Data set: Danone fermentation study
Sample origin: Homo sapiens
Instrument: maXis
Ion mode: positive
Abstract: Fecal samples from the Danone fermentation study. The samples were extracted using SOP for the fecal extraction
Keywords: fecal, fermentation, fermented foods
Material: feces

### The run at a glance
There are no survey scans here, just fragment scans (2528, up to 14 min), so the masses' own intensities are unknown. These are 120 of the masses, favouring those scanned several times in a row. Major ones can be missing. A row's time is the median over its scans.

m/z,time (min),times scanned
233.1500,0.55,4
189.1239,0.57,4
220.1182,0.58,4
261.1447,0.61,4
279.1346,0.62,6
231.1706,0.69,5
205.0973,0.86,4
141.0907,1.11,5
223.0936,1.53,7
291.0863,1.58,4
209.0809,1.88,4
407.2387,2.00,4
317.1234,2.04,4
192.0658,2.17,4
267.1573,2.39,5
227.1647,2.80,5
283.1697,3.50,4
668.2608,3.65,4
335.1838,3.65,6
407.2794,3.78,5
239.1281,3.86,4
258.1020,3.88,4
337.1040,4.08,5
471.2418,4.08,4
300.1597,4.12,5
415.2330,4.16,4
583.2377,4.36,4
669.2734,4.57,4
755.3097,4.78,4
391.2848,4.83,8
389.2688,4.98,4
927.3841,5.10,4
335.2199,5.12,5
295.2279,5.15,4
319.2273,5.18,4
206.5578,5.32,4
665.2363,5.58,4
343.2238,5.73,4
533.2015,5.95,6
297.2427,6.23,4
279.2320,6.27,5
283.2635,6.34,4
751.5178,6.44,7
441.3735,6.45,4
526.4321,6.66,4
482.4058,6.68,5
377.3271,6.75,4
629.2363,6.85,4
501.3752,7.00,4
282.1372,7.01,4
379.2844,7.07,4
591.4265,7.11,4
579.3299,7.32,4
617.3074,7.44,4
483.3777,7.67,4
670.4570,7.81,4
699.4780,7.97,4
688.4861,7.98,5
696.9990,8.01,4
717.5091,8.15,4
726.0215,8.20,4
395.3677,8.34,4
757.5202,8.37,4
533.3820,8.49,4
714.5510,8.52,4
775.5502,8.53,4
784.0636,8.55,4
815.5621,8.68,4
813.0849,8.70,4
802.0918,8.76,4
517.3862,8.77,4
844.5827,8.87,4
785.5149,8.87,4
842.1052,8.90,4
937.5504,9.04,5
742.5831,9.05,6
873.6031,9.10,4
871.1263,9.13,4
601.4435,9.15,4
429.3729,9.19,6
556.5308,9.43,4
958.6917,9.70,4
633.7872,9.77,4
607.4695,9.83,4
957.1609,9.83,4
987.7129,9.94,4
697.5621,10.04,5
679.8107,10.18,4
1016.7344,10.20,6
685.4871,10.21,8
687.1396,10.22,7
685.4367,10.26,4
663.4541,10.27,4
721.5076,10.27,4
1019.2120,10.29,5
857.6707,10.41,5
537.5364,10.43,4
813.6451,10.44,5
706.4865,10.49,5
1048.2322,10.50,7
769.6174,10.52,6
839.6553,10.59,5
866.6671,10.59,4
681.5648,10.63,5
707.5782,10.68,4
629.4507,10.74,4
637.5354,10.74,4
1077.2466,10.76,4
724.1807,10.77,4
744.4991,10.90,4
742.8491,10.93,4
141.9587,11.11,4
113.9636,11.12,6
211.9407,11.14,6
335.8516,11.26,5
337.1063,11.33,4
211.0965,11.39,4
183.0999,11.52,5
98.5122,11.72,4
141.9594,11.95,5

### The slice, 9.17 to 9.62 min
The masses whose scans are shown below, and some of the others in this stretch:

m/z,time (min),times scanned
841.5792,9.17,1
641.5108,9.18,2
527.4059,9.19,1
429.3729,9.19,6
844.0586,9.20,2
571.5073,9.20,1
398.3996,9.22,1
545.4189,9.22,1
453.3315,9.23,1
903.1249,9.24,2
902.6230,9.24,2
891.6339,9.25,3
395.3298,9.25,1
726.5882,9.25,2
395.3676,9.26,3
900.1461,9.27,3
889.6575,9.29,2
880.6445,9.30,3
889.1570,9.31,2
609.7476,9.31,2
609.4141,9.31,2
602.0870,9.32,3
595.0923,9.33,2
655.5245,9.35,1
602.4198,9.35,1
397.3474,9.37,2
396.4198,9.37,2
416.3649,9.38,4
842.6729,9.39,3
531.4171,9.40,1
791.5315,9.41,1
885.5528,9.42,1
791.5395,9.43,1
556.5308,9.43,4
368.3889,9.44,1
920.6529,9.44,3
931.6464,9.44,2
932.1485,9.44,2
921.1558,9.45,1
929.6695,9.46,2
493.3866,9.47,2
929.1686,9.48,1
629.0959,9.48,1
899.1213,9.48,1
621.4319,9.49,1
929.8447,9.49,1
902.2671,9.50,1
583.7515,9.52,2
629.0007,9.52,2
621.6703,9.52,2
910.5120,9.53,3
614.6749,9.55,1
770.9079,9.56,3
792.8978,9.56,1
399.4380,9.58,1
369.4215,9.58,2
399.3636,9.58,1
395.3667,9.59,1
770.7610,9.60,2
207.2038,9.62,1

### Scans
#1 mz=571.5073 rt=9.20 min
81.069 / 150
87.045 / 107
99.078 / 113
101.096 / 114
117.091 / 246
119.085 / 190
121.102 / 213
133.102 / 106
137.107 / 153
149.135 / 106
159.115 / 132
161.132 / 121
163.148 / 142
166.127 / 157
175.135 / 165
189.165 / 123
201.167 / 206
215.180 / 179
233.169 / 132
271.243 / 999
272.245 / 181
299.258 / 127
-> Low-mass fragments fit 163.148 C12H19+, 137.107 C8H13N2+, 133.102 C10H13+, 121.102 C9H13+, 119.085 C9H11+, 87.045 C4H7O2+. Tentative formulas, best first: C38H67O3+, score 0.45. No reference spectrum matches.

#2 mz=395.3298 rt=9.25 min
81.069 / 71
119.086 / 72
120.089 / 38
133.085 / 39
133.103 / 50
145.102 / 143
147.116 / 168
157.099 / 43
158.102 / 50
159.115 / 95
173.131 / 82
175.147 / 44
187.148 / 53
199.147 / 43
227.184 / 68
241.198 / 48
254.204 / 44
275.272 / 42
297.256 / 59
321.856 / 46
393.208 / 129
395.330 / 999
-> Low-mass fragments fit 147.116 C11H15+, 119.086 C9H11+. No confident formula. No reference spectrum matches.

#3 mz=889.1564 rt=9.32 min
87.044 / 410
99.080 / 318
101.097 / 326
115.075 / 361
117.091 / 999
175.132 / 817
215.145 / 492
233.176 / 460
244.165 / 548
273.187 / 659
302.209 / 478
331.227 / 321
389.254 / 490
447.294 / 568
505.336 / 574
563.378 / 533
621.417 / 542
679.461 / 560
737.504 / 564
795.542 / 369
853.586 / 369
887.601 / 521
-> Low-mass fragments fit 115.075 C6H11O2+, 101.097 C6H13O+, 87.044 C4H7O2+. No confident formula. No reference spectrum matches.

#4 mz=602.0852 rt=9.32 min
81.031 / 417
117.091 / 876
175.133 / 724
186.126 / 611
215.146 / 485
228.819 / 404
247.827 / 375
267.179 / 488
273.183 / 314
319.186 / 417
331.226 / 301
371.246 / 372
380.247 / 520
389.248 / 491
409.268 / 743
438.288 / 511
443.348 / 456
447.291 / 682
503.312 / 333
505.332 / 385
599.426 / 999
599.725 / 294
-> Low-mass fragments fit 117.091 C6H13O2+. No confident formula. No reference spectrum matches.

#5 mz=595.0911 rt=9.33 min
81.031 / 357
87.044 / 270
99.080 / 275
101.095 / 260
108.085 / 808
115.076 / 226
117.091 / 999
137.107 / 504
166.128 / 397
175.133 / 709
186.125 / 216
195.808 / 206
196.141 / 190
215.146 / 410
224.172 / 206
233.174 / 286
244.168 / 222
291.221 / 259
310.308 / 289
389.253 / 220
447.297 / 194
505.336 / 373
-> Low-mass fragments fit 137.107 C8H13N2+, 115.076 C6H11O2+, 87.044 C4H7O2+. No confident formula. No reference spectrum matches.

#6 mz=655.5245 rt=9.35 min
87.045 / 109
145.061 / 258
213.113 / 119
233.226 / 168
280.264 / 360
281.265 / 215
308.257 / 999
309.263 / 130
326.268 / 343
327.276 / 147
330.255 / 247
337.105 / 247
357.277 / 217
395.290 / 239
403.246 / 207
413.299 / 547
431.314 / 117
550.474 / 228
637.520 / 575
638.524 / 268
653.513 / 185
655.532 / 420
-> Likely formula C37H70N2O7 ([M+H]+, ion C37H71N2O7+).
Fragment ions: 87.045 C4H7O2+ | 145.061 C5H9N2O3+ | 213.113 C11H17O4+ | 233.226 C17H29+ | 280.264 C18H34NO+ | 308.257 C19H34NO2+ | 326.268 C19H36NO3+ | 330.255 C22H34O2+• | 357.277 C24H37O2+ | 395.290 C22H39N2O4+ | 655.532 C37H71N2O7+ precursor

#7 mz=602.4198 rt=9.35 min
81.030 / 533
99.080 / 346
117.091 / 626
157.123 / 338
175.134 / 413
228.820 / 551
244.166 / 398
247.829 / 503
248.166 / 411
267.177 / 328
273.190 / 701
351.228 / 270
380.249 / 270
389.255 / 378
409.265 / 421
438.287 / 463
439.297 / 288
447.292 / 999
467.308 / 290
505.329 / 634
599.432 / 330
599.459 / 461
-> Low-mass fragments fit 157.123 C9H17O2+. No confident formula. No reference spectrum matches.

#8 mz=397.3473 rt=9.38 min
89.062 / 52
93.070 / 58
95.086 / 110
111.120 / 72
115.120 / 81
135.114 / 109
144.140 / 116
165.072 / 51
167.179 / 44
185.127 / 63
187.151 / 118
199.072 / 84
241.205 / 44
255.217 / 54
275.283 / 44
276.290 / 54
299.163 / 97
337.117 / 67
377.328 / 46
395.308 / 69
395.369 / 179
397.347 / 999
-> Tentative composition C28H45O+. This scan alone may not settle the call.

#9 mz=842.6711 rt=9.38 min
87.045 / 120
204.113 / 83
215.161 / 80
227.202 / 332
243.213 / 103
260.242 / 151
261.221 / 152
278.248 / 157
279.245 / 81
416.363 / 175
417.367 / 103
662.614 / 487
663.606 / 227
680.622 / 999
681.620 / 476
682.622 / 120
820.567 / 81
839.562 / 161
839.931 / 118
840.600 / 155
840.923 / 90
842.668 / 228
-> Probably HexCer 42:2;O4, C48H91NO10, as [M+H]+.
Fragment ions: 87.045 C4H7O2+ | 227.202 C14H27O2+ | 261.221 C18H29O+ | 278.248 C18H32NO+ | 416.363 C28H48O2+• | 663.606 C46H79O2+ | 680.622 C42H82NO5+ loss of C6H10O5 | 681.620 C46H81O3+ | 842.668 C48H92NO10+ precursor

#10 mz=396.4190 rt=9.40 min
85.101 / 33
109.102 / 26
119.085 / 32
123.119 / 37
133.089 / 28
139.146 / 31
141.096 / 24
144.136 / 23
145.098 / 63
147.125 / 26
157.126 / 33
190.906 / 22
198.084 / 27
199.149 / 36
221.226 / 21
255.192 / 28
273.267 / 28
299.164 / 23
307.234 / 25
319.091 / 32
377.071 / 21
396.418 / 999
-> Tentative composition C26H54NO+. This scan alone may not settle the call.

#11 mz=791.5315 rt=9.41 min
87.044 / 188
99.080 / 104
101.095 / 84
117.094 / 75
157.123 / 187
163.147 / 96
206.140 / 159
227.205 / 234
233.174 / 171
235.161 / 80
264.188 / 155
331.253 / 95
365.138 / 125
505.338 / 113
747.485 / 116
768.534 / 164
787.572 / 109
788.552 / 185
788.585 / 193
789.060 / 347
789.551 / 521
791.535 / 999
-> Low-mass fragments fit 157.123 C9H17O2+, 99.080 C6H11O+, 87.044 C4H7O2+. No confident formula. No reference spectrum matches.

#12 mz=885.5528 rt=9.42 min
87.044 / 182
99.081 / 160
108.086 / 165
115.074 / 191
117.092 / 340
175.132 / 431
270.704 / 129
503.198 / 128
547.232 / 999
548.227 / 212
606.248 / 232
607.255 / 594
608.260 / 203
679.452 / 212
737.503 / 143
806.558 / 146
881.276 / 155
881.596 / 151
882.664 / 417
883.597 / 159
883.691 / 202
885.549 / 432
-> Likely formula C55H72N4O6 ([M+H]+, ion C55H73N4O6+).
Candidates for C55H72N4O6 [M+H]+, with the chance of each: Pheophytin-b, C=Cc1c(C)c2cc3nc(c4c5[nH]c(cc6nc(cc1[nH]2)C(C=O)=C6CC)c(C)c5C(=O)C4C(=O)OC)C(CCC(=O)OCC=C(C)CCCC(C)CCCC(C)CCCC(C)C)C3C: 22% | C=CC1=C(C)c2cc3[nH]c(c4c5nc(cc6[nH]c(cc1n2)c(C=O)c6CC)C(C)=C5C(=O)C4C(=O)OC)C(CCC(=O)OCC=C(C)CCCC(C)CCCC(C)CCCC(C)C)C3C: 7% | C=CC1=C(C)C2=NC1=CC1=NC(=C(CC)C1=CO)C=c1[nH]c3c(c1C)C(=O)C(C(=O)OC)C=3C1=NC(=C2)C(C)C1CCC(=O)OCC=C(C)CCCC(C)CCCC(C)CCCC(C)C: 5% | none of these: 66%
Fragment ions: 87.044 C4H7O2+ | 99.081 C6H11O+ | 117.092 C6H13O2+ | 175.132 C9H19O3+ | 503.198 C32H27N2O4+ | 547.232 C33H31N4O4+ | 606.248 C35H34N4O6+• | 607.255 C35H35N4O6+ | 679.452 C49H59O2+ | 885.549 C55H73N4O6+ precursor

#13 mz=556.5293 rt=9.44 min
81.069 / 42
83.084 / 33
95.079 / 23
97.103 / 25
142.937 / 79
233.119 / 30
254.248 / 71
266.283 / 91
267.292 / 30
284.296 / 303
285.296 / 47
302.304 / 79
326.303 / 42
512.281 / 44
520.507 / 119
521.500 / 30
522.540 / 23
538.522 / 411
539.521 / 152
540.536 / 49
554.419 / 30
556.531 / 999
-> Probably Cer 34:0;O3, C34H69NO4, as [M+H]+.
Fragment ions: 254.248 C16H32NO+ | 266.283 C18H36N+ | 284.296 C18H38NO+ | 520.507 C34H66NO2+ loss of 2 H2O | 538.522 C34H68NO3+ loss of H2O | 556.531 C34H70NO4+ precursor

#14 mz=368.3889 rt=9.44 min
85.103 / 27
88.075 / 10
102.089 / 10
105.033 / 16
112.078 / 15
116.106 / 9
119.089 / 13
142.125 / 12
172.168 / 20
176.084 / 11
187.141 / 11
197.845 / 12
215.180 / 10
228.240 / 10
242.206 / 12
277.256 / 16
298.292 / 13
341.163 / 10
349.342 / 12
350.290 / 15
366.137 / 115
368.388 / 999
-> Tentative composition C24H50NO+. The call may need more than this one scan.

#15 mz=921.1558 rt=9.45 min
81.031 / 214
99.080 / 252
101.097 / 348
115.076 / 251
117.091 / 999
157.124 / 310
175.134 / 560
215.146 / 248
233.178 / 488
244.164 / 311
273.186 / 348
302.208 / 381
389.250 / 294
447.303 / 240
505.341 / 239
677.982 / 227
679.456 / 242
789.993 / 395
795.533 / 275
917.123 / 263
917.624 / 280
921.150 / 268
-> Low-mass fragments fit 101.097 C6H13O+. No confident formula. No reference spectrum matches.

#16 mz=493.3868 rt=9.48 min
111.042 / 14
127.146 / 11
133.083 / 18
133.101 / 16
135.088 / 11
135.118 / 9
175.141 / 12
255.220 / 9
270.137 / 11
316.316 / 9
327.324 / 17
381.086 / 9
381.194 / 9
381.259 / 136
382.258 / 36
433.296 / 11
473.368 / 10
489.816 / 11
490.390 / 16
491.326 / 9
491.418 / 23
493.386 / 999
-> Tentative composition C28H54NaO5+. This scan alone may not settle the call.

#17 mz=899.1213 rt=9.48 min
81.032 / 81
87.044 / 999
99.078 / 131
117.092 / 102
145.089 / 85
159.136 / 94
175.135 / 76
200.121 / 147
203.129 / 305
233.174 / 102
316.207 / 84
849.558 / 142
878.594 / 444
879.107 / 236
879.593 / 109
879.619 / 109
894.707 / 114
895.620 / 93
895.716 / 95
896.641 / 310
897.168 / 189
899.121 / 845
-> Low-mass fragments fit 117.092 C6H13O2+, 87.044 C4H7O2+. No confident formula. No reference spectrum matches.

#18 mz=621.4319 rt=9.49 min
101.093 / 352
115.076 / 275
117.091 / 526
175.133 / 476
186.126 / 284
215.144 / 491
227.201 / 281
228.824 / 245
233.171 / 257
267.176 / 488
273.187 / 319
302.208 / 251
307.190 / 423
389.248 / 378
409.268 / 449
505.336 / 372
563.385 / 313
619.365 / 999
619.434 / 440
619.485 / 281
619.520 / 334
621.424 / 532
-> Low-mass fragments fit 115.076 C6H11O2+. No confident formula. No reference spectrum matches.

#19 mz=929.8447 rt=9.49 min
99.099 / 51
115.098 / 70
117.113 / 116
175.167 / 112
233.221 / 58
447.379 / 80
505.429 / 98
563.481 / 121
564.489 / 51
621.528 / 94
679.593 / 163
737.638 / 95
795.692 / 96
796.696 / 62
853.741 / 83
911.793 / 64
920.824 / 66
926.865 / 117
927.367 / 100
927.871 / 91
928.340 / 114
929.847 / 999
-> Low-mass fragments fit 117.113 C4H13N4+, 115.098 C4H11N4+. No confident formula. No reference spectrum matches.

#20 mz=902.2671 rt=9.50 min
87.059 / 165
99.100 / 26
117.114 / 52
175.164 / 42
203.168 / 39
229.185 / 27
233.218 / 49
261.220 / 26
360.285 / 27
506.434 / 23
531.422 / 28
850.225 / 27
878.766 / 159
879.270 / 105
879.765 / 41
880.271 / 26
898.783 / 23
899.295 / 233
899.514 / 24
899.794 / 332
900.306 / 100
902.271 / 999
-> Low-mass fragments fit 117.114 C4H13N4+. No confident formula. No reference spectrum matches.

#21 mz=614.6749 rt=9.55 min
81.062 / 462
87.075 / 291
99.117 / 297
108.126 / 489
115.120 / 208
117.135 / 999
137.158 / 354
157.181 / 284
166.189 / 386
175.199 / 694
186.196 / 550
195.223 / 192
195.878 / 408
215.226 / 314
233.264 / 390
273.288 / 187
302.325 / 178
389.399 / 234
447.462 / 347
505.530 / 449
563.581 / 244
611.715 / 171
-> Low-mass fragments fit 99.117 C7H15+. No confident formula. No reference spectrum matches.

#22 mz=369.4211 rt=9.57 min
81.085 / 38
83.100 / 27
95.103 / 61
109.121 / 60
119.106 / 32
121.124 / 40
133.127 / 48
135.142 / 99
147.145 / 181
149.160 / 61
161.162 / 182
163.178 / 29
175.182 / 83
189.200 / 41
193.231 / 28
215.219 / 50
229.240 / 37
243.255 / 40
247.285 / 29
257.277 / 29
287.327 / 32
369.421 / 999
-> Low-mass fragments fit 119.106 C6H15O2+. No confident formula. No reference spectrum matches.

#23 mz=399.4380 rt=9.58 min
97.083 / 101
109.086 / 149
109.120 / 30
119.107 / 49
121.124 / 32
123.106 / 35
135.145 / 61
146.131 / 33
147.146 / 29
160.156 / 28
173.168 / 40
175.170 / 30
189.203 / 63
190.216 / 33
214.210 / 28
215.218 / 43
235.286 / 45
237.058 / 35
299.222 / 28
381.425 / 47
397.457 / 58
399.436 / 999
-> Low-mass fragments fit 160.156 C6H18N5+, 119.107 C6H15O2+. No confident formula. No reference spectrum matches.

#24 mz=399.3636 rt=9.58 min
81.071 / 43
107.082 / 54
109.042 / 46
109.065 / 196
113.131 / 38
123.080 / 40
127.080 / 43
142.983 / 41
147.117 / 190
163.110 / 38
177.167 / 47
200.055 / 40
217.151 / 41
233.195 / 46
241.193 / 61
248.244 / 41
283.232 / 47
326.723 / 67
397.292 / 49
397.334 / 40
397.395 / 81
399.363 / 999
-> The ion is C28H47O+. This scan alone may not settle the call.

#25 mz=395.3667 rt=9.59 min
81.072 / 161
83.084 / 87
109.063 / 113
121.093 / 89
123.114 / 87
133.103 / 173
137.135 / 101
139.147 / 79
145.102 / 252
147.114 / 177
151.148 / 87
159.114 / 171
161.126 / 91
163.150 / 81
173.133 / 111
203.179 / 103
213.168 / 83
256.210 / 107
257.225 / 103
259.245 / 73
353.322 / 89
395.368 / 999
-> Tentative composition C29H47+.

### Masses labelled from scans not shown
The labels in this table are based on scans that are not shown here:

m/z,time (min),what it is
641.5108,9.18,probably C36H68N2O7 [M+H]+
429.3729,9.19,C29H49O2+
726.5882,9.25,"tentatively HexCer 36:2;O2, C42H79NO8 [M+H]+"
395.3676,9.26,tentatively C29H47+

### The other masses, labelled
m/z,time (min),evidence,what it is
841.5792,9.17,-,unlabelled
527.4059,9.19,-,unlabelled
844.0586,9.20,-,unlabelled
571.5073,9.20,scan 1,unlabelled
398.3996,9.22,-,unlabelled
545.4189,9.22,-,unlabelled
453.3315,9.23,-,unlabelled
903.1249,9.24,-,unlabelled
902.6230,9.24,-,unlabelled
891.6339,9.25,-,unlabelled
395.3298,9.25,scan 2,unlabelled
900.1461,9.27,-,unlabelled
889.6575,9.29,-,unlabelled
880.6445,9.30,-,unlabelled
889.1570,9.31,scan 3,unlabelled
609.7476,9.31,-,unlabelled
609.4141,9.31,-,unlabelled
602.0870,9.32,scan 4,unlabelled
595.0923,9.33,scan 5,unlabelled
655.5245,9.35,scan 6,probably C37H70N2O7 [M+H]+
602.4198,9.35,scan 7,unlabelled
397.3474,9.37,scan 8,tentatively C28H45O+
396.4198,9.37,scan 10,tentatively C26H54NO+
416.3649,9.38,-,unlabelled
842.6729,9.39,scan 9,"likely HexCer 42:2;O4, C48H91NO10 [M+H]+"
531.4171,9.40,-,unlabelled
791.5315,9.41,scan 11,unlabelled
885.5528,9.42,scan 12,probably C55H72N4O6 [M+H]+
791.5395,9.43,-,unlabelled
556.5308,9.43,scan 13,"likely Cer 34:0;O3, C34H69NO4 [M+H]+"
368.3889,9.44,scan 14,tentatively C24H50NO+
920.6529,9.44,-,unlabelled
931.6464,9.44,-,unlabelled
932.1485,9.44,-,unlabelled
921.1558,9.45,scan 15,unlabelled
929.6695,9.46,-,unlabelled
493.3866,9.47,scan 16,tentatively C28H54NaO5+
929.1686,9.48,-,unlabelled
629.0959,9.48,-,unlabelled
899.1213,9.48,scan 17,unlabelled
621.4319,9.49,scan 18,unlabelled
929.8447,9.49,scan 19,unlabelled
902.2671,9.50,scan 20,unlabelled
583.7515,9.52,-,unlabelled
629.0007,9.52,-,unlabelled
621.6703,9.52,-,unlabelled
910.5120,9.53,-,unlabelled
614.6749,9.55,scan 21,unlabelled
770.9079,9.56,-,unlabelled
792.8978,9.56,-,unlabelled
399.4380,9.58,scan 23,unlabelled
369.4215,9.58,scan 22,unlabelled
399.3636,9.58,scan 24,probably C28H47O+
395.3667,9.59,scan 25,tentatively C29H47+
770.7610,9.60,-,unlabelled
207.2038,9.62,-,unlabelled